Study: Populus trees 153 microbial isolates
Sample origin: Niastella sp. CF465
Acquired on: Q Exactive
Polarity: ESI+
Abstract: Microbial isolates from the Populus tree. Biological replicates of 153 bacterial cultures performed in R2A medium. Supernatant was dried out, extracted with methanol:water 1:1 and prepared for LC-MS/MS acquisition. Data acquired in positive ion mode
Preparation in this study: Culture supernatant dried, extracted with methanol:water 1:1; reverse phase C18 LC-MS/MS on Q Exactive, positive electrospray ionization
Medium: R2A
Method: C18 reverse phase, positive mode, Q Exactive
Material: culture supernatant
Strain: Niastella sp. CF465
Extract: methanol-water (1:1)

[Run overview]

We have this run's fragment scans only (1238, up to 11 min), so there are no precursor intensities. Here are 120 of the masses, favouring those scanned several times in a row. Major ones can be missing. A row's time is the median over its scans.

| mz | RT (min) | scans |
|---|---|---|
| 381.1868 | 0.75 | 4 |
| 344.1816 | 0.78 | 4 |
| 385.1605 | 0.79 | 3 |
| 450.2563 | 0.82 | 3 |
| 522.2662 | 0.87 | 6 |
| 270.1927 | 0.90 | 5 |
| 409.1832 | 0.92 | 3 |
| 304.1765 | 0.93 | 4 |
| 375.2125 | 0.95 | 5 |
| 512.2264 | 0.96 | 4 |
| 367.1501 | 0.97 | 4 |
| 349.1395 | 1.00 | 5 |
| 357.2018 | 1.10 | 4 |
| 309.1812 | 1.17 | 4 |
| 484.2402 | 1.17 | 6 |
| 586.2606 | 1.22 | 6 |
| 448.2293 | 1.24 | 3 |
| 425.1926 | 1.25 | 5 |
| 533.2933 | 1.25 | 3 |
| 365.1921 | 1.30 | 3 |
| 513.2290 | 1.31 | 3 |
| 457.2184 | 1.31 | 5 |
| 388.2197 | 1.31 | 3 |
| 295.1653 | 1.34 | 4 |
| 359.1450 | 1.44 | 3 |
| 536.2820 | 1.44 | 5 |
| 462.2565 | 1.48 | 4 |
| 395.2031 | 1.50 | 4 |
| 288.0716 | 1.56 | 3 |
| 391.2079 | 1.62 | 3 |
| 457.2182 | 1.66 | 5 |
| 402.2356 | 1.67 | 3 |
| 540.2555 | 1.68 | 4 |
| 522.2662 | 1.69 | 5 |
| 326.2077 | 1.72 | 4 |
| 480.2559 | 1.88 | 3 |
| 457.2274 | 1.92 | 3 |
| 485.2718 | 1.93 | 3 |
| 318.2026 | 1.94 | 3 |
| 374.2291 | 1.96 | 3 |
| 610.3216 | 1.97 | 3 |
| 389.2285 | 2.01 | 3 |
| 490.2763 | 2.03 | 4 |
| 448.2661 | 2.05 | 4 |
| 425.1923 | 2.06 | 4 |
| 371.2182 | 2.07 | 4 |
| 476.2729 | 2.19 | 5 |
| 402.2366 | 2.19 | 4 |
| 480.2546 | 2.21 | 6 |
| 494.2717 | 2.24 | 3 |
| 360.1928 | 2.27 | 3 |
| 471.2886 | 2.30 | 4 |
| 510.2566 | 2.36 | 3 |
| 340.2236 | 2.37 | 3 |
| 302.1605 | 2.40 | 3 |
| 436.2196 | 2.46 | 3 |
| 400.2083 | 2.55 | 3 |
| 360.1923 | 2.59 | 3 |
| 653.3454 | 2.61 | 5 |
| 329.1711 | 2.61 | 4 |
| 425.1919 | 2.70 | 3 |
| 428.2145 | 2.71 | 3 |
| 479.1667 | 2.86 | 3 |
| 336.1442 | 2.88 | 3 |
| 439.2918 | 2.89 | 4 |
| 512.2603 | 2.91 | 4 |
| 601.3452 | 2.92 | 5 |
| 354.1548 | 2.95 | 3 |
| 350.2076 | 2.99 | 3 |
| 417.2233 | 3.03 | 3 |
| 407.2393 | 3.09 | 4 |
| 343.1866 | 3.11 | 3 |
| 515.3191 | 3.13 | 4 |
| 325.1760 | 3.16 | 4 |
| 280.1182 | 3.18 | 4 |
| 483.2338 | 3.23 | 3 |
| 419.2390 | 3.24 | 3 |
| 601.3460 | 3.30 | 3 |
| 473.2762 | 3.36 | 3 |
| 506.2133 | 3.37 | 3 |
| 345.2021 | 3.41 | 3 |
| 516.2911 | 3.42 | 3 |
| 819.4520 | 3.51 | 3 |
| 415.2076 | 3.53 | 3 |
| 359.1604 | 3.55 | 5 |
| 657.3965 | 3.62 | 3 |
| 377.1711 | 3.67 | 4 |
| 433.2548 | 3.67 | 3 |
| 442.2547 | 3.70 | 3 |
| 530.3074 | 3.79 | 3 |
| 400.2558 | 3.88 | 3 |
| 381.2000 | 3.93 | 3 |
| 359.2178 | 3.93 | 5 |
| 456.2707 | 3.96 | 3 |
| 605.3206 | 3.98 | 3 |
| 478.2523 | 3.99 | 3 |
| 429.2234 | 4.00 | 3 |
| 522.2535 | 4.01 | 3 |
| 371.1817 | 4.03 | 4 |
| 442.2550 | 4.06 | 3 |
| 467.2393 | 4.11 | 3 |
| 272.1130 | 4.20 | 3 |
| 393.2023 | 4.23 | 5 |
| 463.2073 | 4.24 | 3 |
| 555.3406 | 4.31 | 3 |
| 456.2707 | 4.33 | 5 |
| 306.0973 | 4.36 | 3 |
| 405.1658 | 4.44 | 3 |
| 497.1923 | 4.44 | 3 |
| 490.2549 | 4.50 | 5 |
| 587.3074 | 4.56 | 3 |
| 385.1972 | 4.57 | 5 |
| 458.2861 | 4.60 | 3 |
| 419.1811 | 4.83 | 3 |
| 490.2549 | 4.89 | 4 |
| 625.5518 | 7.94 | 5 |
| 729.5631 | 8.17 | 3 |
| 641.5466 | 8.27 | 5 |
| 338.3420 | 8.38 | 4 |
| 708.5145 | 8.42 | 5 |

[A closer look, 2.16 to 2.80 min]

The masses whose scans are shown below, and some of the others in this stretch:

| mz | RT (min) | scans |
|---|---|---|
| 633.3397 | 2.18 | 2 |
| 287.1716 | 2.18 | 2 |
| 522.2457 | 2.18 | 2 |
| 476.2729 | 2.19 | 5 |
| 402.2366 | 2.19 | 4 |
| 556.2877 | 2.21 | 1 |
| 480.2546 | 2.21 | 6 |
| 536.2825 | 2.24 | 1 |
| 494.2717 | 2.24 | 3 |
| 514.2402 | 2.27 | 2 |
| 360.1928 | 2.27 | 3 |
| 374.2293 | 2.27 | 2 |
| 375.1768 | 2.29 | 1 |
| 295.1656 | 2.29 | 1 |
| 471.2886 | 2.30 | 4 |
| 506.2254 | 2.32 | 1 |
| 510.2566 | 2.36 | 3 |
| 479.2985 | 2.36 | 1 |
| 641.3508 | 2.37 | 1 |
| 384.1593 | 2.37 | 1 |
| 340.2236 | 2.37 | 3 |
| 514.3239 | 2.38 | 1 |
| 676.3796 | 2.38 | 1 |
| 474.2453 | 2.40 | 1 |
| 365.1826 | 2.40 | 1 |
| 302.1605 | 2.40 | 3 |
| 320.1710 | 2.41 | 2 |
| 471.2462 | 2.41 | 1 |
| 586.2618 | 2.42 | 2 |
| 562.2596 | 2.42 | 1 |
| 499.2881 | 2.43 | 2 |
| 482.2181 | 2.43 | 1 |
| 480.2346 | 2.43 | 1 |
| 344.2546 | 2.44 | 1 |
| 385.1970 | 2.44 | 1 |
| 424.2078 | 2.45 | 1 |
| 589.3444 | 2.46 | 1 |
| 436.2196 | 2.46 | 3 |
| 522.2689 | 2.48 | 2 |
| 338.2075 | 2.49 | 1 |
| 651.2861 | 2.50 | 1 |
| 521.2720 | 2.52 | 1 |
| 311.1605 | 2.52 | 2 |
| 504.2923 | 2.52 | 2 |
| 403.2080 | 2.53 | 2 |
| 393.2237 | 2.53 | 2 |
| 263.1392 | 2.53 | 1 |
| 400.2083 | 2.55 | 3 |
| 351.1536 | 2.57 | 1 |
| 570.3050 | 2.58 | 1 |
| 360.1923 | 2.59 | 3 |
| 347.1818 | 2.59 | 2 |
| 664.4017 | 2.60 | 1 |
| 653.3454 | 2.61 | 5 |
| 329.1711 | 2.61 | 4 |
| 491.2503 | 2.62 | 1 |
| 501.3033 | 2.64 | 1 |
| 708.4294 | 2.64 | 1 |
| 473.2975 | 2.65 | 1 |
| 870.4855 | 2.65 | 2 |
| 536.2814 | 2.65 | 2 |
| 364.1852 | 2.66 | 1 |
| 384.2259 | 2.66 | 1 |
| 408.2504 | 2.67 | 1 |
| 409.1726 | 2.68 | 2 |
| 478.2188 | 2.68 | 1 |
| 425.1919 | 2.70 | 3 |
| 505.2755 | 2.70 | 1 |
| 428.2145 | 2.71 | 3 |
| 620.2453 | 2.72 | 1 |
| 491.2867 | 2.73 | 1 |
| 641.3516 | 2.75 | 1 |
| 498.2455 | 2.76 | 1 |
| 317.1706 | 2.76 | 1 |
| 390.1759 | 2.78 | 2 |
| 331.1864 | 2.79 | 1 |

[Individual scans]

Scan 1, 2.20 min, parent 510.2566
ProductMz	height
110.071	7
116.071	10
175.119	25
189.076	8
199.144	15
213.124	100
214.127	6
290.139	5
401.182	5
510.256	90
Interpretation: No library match. Ranked ion formulas (unconfirmed): C23H36N5O8+, score 0.41. By mass alone: 116.071 C5H10NO2+, 110.071 C5H8N3+.

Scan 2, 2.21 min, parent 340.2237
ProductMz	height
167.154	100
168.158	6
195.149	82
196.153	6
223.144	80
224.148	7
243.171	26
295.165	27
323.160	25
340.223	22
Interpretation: Best ion formula, uncertain: C17H30N3O4+.
Assigned peaks: 340.223 = C17H30N3O4+ precursor | 295.165 = C15H23N2O4+ | 243.171 = C12H23N2O3+ | 223.144 = C12H19N2O2+ | 195.149 = C11H19N2O+ | 167.154 = C10H19N2+

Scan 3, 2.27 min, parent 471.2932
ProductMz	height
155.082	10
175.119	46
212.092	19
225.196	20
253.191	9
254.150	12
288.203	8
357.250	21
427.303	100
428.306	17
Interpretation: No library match. Ranked ion formulas (unconfirmed): C21H39N6O6+, score 0.14. Neutral losses: CO2 to 427.303. By mass alone: 155.082 C7H11N2O2+.

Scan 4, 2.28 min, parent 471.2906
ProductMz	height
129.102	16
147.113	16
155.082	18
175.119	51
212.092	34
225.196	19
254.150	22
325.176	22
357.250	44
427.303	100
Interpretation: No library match. No formula scored well. By mass alone: 155.082 C7H11N2O2+, 147.113 C6H15N2O2+.

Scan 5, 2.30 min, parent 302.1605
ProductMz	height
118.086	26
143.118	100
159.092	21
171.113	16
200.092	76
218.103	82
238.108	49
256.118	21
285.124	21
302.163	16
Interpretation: Best ion formula, uncertain: C14H24NO6+. A better scan would help confirm this.
Assigned peaks: 302.163 = C14H24NO6+ precursor | 256.118 = C12H18NO5+ | 238.108 = C12H16NO4+ | 218.103 = C9H16NO5+ | 200.092 = C9H14NO4+ | 118.086 = C5H12NO2+

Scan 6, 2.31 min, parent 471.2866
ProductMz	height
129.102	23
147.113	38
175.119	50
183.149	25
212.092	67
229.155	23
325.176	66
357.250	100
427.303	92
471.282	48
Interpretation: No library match. No formula scored well. By mass alone: 147.113 C6H15N2O2+.

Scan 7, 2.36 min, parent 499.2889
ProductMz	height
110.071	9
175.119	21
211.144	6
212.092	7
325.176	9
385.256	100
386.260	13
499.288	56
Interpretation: Best ion formula, uncertain: C22H39N6O7+.
Assigned peaks: 499.288 = C22H39N6O7+ precursor | 385.256 = C17H33N6O4+ | 325.176 = C16H25N2O5+ | 212.092 = C10H14NO4+ | 211.144 = C11H19N2O2+ | 175.119 = C6H15N4O2+ | 110.071 = C5H8N3+

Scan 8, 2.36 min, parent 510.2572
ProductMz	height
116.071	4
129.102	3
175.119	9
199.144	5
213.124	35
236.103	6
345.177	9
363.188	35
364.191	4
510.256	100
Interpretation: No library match. No formula scored well. By mass alone: 116.071 C5H10NO2+.

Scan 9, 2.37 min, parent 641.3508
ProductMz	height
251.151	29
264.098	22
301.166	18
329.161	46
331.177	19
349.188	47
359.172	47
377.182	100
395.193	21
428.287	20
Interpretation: Best ion formula, uncertain: C27H50N6NaO10+. This ion alone may not settle the call.
Assigned peaks: 377.182 = C17H29O9+ | 359.172 = C18H26NNaO5+• | 331.177 = C17H23N4O3+ | 329.161 = C17H21N4O3+ | 301.166 = C16H21N4O2+ | 264.098 = C12H14N3O4+ | 251.151 = C12H19N4O2+

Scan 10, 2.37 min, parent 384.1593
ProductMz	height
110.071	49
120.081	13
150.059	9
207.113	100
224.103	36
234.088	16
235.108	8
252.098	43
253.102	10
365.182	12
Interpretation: Tentatively Ser-Phe-Met, CSCCC(NC(=O)C(Cc1ccccc1)NC(=O)C(N)CO)C(=O)O or a related isomer (C17H25N3O5S, [M+H]+). Likely class: Polypeptides.
Structure candidates for C17H25N3O5S [M+H]+, most likely first: Ser-Phe-Met, CSCCC(NC(=O)C(Cc1ccccc1)NC(=O)C(N)CO)C(=O)O (0.37) | other (0.63)
Assigned peaks: 252.098 = C11H14N3O4+ | 235.108 = C12H15N2O3+ | 234.088 = C11H12N3O3+ | 224.103 = C10H14N3O3+ | 207.113 = C11H15N2O2+ | 150.059 = C5H12NO2S+ | 110.071 = C5H8N3+

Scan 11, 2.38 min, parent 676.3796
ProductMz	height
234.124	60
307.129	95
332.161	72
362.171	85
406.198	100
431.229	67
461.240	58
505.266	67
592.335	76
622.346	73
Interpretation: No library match. Ranked ion formulas (unconfirmed): C35H54N3O10+, score 0.10. Neutral losses: 3 H2O to 622.346.

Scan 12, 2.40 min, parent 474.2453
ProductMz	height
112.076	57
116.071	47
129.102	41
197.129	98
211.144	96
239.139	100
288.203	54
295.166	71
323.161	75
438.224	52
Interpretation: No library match. Ranked ion formulas (unconfirmed): C21H36N3O9+, score 0.59. If right, neutral C21H35N3O9, [M+H]+. Assuming C21H36N3O9+: fragment formulas: 438.224 C21H32N3O7+, 323.161 C16H23N2O5+, 295.166 C15H23N2O4+, 239.139 C12H19N2O3+, 211.144 C11H19N2O2+, 197.129 C10H17N2O2+, 116.071 C5H10NO2+, 112.076 C6H10NO+. Neutral losses: 2 H2O to 438.224.

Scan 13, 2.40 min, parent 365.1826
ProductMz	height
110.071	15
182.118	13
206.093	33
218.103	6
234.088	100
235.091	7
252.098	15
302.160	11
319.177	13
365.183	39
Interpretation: Best ion formula, uncertain: C17H25N4O5+. Possibly formed in the source.
Assigned peaks: 365.183 = C17H25N4O5+ precursor | 319.177 = C16H23N4O3+ | 252.098 = C11H14N3O4+ | 234.088 = C11H12N3O3+ | 218.103 = C9H16NO5+ | 206.093 = C10H12N3O2+ | 182.118 = C10H16NO2+ | 110.071 = C5H8N3+

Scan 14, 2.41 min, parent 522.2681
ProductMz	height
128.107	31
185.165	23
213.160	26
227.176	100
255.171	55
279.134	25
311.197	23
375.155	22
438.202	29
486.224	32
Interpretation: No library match. No formula scored well. By mass alone: 128.107 C7H14NO+.

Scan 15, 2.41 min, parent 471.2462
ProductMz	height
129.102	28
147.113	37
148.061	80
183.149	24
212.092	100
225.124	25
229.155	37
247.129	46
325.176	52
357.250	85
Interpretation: Likely formula C21H34N4O8 ([M+H]+, ion C21H35N4O8+).
Assigned peaks: 357.250 = C17H33N4O4+ | 325.176 = C16H25N2O5+ | 247.129 = C10H19N2O5+ | 229.155 = C11H21N2O3+ | 225.124 = C11H17N2O3+ | 212.092 = C10H14NO4+ | 183.149 = C10H19N2O+ | 148.061 = C5H10NO4+ | 147.113 = C6H15N2O2+

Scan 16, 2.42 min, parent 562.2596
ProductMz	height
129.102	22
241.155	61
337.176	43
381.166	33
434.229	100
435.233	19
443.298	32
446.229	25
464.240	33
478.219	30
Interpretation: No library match. Ranked ion formulas (unconfirmed): C24H40N3O12+, score 0.49.

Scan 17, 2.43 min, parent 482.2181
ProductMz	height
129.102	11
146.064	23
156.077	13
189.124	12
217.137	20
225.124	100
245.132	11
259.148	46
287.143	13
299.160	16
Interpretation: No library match. No formula scored well. By mass alone: 156.077 C6H10N3O2+.

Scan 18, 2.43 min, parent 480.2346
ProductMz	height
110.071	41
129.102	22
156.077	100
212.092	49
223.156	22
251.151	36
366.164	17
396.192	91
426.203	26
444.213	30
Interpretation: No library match. No formula scored well. Neutral losses: 2 H2O to 444.213, 3 H2O to 426.203. By mass alone: 156.077 C6H10N3O2+, 110.071 C5H8N3+. Possible markers: 110.071 (histidine immonium).

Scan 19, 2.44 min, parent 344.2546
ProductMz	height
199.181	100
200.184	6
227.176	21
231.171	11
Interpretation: Likely formula C17H33N3O4 ([M+H]+, ion C17H34N3O4+).
Structure candidates for C17H33N3O4 [M+H]+, most likely first: Leu-Leu-Val, CC(C)CC(N)C(=O)NC(CC(C)C)C(=O)NC(C(=O)O)C(C)C (0.05) | Ile-Ile-Val, CCC(C)C(N)C(=O)NC(C(=O)NC(C(=O)O)C(C)C)C(C)CC (0.05) | Ile-Leu-Val, CCC(C)C(N)C(=O)NC(CC(C)C)C(=O)NC(C(=O)O)C(C)C (0.04) | Leu-Ile-Val, CCC(C)C(NC(=O)C(N)CC(C)C)C(=O)NC(C(=O)O)C(C)C (0.03) | other (0.83)
Assigned peaks: 231.171 = C11H23N2O3+ | 227.176 = C12H23N2O2+ | 199.181 = C11H23N2O+

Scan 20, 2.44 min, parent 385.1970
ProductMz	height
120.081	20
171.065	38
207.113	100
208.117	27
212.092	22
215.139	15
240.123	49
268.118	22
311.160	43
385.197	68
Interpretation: Best ion formula, uncertain: C18H29N2O7+.
Assigned peaks: 385.197 = C18H29N2O7+ precursor | 311.160 = C15H23N2O5+ | 268.118 = C13H18NO5+ | 240.123 = C12H18NO4+ | 215.139 = C10H19N2O3+ | 212.092 = C10H14NO4+ | 207.113 = C11H15N2O2+ | 171.065 = C8H11O4+

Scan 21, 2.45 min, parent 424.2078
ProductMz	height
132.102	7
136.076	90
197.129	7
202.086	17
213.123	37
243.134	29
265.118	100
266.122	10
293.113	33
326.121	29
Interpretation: Tentatively Tyr-Leu-Glu, CC(C)CC(NC(=O)C(N)Cc1ccc(O)cc1)C(=O)NC(CCC(=O)O)C(=O)O or a related isomer (C20H29N3O7, [M+H]+).
Assigned peaks: 293.113 = C14H17N2O5+ | 265.118 = C13H17N2O4+ | 243.134 = C11H19N2O4+ | 213.123 = C10H17N2O3+ | 202.086 = C12H12NO2+ | 197.129 = C10H17N2O2+ | 136.076 = C8H10NO+ | 132.102 = C6H14NO2+

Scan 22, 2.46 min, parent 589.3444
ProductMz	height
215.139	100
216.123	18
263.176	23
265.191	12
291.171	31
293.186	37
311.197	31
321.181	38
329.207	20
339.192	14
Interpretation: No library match. Ranked ion formulas (unconfirmed): C27H49N4O10+, score 0.19.

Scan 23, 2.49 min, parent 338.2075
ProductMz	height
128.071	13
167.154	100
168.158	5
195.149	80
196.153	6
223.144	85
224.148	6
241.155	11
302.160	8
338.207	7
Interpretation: Likely formula C17H27N3O4 ([M+H]+, ion C17H28N3O4+). Likely class: Carboxylic acids and derivatives.
Assigned peaks: 338.207 = C17H28N3O4+ precursor | 241.155 = C12H21N2O3+ | 223.144 = C12H19N2O2+ | 195.149 = C11H19N2O+ | 167.154 = C10H19N2+ | 128.071 = C6H10NO2+

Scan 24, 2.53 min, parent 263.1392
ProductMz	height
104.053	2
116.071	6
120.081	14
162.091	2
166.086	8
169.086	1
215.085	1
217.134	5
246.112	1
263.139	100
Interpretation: Composition C14H19N2O3+; not identified further. Likely class: Carboxylic acids and derivatives.
Assigned peaks: 263.139 = C14H19N2O3+ precursor | 246.112 = C14H16NO3+ | 217.134 = C13H17N2O+ | 169.086 = C9H13O3+ | 166.086 = C9H12NO2+ | 162.091 = C10H12NO+ | 116.071 = C5H10NO2+

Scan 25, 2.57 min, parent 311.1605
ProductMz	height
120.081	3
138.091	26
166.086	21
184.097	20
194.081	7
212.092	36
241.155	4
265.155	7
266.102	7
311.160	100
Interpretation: Composition C15H23N2O5+; not identified further.
Assigned peaks: 311.160 = C15H23N2O5+ precursor | 266.102 = C13H16NO5+ | 265.155 = C14H21N2O3+ | 241.155 = C12H21N2O3+ | 212.092 = C10H14NO4+ | 194.081 = C10H12NO3+ | 184.097 = C9H14NO3+ | 166.086 = C9H12NO2+ | 138.091 = C8H12NO+

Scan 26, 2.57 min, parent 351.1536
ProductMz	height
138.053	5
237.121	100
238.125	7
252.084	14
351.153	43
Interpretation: Likely formula C15H24N2O6 ([M+Na]+, ion C15H24N2NaO6+). Likely class: Carboxylic acids and derivatives.
Assigned peaks: 351.153 = C15H24N2NaO6+ precursor | 252.084 = C10H15NNaO5+ | 237.121 = C10H18N2NaO3+ | 138.053 = C5H9NNaO2+

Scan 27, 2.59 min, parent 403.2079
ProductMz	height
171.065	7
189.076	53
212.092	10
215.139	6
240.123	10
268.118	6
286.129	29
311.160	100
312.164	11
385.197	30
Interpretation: Likely formula C18H30N2O8 ([M+H]+, ion C18H31N2O8+). Likely class: Carboxylic acids and derivatives.
Assigned peaks: 385.197 = C18H29N2O7+ | 311.160 = C15H23N2O5+ | 286.129 = C13H20NO6+ | 268.118 = C13H18NO5+ | 240.123 = C12H18NO4+ | 215.139 = C10H19N2O3+ | 212.092 = C10H14NO4+ | 189.076 = C8H13O5+ | 171.065 = C8H11O4+

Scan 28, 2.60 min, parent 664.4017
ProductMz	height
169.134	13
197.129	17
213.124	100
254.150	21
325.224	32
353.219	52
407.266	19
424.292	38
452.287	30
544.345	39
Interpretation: Likely formula C32H53N7O8 ([M+H]+, ion C32H54N7O8+). Likely class: Polypeptides.
Assigned peaks: 544.345 = C24H46N7O7+ | 452.287 = C22H38N5O5+ | 254.150 = C12H20N3O3+ | 213.124 = C10H17N2O3+ | 197.129 = C10H17N2O2+ | 169.134 = C9H17N2O+

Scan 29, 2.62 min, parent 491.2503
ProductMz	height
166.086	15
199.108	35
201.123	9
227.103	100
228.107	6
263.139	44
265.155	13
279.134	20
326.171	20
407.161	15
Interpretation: Likely formula C24H34N4O7 ([M+H]+, ion C24H35N4O7+).
Structure candidates for C24H34N4O7 [M+H]+, most likely first: CC(C)C(NC(=O)C(CCC(=O)O)NC(=O)C1CCCN1)C(=O)NC(Cc1ccccc1)C(=O)O (in silico) (0.13) | other (0.87)
Assigned peaks: 326.171 = C15H24N3O5+ | 279.134 = C14H19N2O4+ | 265.155 = C14H21N2O3+ | 263.139 = C14H19N2O3+ | 227.103 = C10H15N2O4+ | 201.123 = C9H17N2O3+ | 199.108 = C9H15N2O3+ | 166.086 = C9H12NO2+

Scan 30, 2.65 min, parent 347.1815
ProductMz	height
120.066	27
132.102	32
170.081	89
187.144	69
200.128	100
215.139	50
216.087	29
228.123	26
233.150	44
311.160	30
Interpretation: Likely formula C15H26N2O7 ([M+H]+, ion C15H27N2O7+). Likely class: Carboxylic acids and derivatives.
Assigned peaks: 311.160 = C15H23N2O5+ | 233.150 = C10H21N2O4+ | 228.123 = C11H18NO4+ | 216.087 = C9H14NO5+ | 215.139 = C10H19N2O3+ | 200.128 = C10H18NO3+ | 187.144 = C9H19N2O2+ | 170.081 = C8H12NO3+ | 132.102 = C6H14NO2+

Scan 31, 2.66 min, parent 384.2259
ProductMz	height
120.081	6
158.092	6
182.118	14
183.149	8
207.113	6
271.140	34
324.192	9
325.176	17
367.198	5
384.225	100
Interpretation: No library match. Ranked ion formulas (unconfirmed): C17H30N5O5+, score 0.66. If right, neutral C17H29N5O5, [M+H]+. Assuming C17H30N5O5+: assigned product ions: 367.198 C17H27N4O5+, 325.176 C16H25N2O5+, 324.192 C16H26N3O4+, 271.140 C11H19N4O4+, 207.113 C11H15N2O2+, 183.149 C10H19N2O+, 182.118 C10H16NO2+, 158.092 C6H12N3O2+.

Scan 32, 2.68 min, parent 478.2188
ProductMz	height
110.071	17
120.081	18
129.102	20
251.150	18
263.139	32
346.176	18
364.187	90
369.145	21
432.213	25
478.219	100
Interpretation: Likely formula C23H31N3O8 ([M+H]+, ion C23H32N3O8+).
Assigned peaks: 478.219 = C23H32N3O8+ precursor | 432.213 = C22H30N3O6+ | 369.145 = C20H21N2O5+ | 364.187 = C18H26N3O5+ | 346.176 = C18H24N3O4+ | 263.139 = C14H19N2O3+ | 110.071 = C5H8N3+

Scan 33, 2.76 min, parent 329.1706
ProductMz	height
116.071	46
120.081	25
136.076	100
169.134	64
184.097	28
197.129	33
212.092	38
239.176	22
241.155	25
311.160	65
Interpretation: Appears at about the same time as scan 26, and together they fit one molecule, C15H24N2O6, as [M+Na]+ there and [M+H]+ here. That would make the ion C15H25N2O6+.
Assigned peaks: 311.160 = C15H23N2O5+ | 241.155 = C12H21N2O3+ | 239.176 = C13H23N2O2+ | 212.092 = C10H14NO4+ | 197.129 = C10H17N2O2+ | 184.097 = C9H14NO3+ | 169.134 = C9H17N2O+ | 136.076 = C8H10NO+ | 116.071 = C5H10NO2+

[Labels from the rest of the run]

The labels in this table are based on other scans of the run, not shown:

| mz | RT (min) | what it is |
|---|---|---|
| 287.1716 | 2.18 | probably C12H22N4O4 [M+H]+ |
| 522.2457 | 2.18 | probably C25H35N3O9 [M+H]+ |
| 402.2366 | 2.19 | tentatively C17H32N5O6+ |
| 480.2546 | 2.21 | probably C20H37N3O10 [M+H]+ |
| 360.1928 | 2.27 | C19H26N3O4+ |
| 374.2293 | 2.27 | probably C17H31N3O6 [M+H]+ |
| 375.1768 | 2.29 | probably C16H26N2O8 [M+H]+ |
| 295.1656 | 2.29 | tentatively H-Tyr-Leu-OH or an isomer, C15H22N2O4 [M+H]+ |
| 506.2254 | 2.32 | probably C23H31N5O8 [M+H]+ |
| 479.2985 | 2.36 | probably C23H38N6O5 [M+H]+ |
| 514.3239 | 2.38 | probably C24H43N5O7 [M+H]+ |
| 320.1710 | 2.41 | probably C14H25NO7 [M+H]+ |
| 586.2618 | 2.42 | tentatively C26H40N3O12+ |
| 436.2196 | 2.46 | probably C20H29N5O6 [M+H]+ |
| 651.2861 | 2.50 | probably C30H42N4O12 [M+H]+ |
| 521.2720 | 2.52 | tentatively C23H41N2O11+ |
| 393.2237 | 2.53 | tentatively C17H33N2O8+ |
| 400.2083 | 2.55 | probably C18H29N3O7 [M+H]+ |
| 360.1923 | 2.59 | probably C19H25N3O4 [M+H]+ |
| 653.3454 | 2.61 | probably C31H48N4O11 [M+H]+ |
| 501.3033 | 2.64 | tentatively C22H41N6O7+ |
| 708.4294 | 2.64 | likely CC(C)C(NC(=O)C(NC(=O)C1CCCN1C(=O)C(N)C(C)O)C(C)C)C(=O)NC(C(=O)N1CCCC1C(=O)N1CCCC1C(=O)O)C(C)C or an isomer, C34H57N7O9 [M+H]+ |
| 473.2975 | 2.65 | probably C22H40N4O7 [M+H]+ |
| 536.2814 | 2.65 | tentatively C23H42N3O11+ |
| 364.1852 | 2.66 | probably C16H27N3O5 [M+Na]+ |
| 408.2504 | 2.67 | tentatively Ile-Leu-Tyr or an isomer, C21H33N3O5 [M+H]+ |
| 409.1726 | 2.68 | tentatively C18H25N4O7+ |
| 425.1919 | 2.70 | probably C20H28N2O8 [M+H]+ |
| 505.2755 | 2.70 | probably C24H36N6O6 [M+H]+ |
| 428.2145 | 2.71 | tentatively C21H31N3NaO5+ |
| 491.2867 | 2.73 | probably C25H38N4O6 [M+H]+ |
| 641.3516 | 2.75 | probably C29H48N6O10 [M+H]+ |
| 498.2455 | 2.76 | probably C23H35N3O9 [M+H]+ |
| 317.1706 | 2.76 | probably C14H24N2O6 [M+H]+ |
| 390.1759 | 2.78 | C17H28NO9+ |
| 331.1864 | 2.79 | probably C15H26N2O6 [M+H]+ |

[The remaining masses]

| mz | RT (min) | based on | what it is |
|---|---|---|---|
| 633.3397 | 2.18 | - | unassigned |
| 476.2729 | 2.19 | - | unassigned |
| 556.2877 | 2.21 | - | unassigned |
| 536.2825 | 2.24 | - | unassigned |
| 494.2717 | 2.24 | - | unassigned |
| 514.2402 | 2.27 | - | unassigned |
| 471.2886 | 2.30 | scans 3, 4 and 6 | unassigned |
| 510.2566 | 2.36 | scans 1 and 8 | unassigned |
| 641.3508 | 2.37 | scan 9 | tentatively C27H50N6NaO10+ |
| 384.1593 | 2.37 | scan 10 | tentatively Ser-Phe-Met or an isomer, C17H25N3O5S [M+H]+ |
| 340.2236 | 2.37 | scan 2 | tentatively C17H30N3O4+ |
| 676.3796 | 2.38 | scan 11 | unassigned |
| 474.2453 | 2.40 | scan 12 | unassigned |
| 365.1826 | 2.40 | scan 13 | tentatively C17H25N4O5+ |
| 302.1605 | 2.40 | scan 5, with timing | probably [M+H-H2O]+ of the molecule that gives 320.1710 (C14H25NO7) |
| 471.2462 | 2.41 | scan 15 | probably C21H34N4O8 [M+H]+ |
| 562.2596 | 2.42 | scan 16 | unassigned |
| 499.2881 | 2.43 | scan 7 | tentatively C22H39N6O7+ |
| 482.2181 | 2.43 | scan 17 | unassigned |
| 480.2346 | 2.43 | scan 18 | unassigned |
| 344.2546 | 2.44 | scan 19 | probably C17H33N3O4 [M+H]+ |
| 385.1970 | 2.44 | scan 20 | tentatively C18H29N2O7+ |
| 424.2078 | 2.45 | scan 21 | tentatively Tyr-Leu-Glu or an isomer, C20H29N3O7 [M+H]+ |
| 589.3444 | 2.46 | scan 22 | unassigned |
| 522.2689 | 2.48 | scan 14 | unassigned |
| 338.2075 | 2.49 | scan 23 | probably C17H27N3O4 [M+H]+ |
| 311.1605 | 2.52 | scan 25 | C15H23N2O5+ |
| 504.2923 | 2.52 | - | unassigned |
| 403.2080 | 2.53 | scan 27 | probably C18H30N2O8 [M+H]+ |
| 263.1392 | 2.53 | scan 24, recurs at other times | C14H19N2O3+ (perhaps background, or a peak's tail) |
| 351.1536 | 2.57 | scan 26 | probably C15H24N2O6 [M+Na]+ |
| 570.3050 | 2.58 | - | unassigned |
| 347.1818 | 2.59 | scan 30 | probably C15H26N2O7 [M+H]+ |
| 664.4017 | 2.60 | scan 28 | probably C32H53N7O8 [M+H]+ |
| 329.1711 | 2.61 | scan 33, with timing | probably [M+H]+ of the molecule that gives 351.1536 (C15H24N2O6) |
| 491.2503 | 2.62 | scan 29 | probably C24H34N4O7 [M+H]+ |
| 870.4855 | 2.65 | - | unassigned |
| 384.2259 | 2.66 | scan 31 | unassigned |
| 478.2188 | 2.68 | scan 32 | probably C23H31N3O8 [M+H]+ |
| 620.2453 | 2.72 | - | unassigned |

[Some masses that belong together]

- At 2.41 min, 2 masses probably come from one molecule, C14H25NO7: 320.1710 [M+H]+ and 302.1605 [M+H-H2O]+.
- At 2.57 min, 2 masses probably come from one molecule, C15H24N2O6: 351.1536 [M+Na]+ and 329.1711 [M+H]+.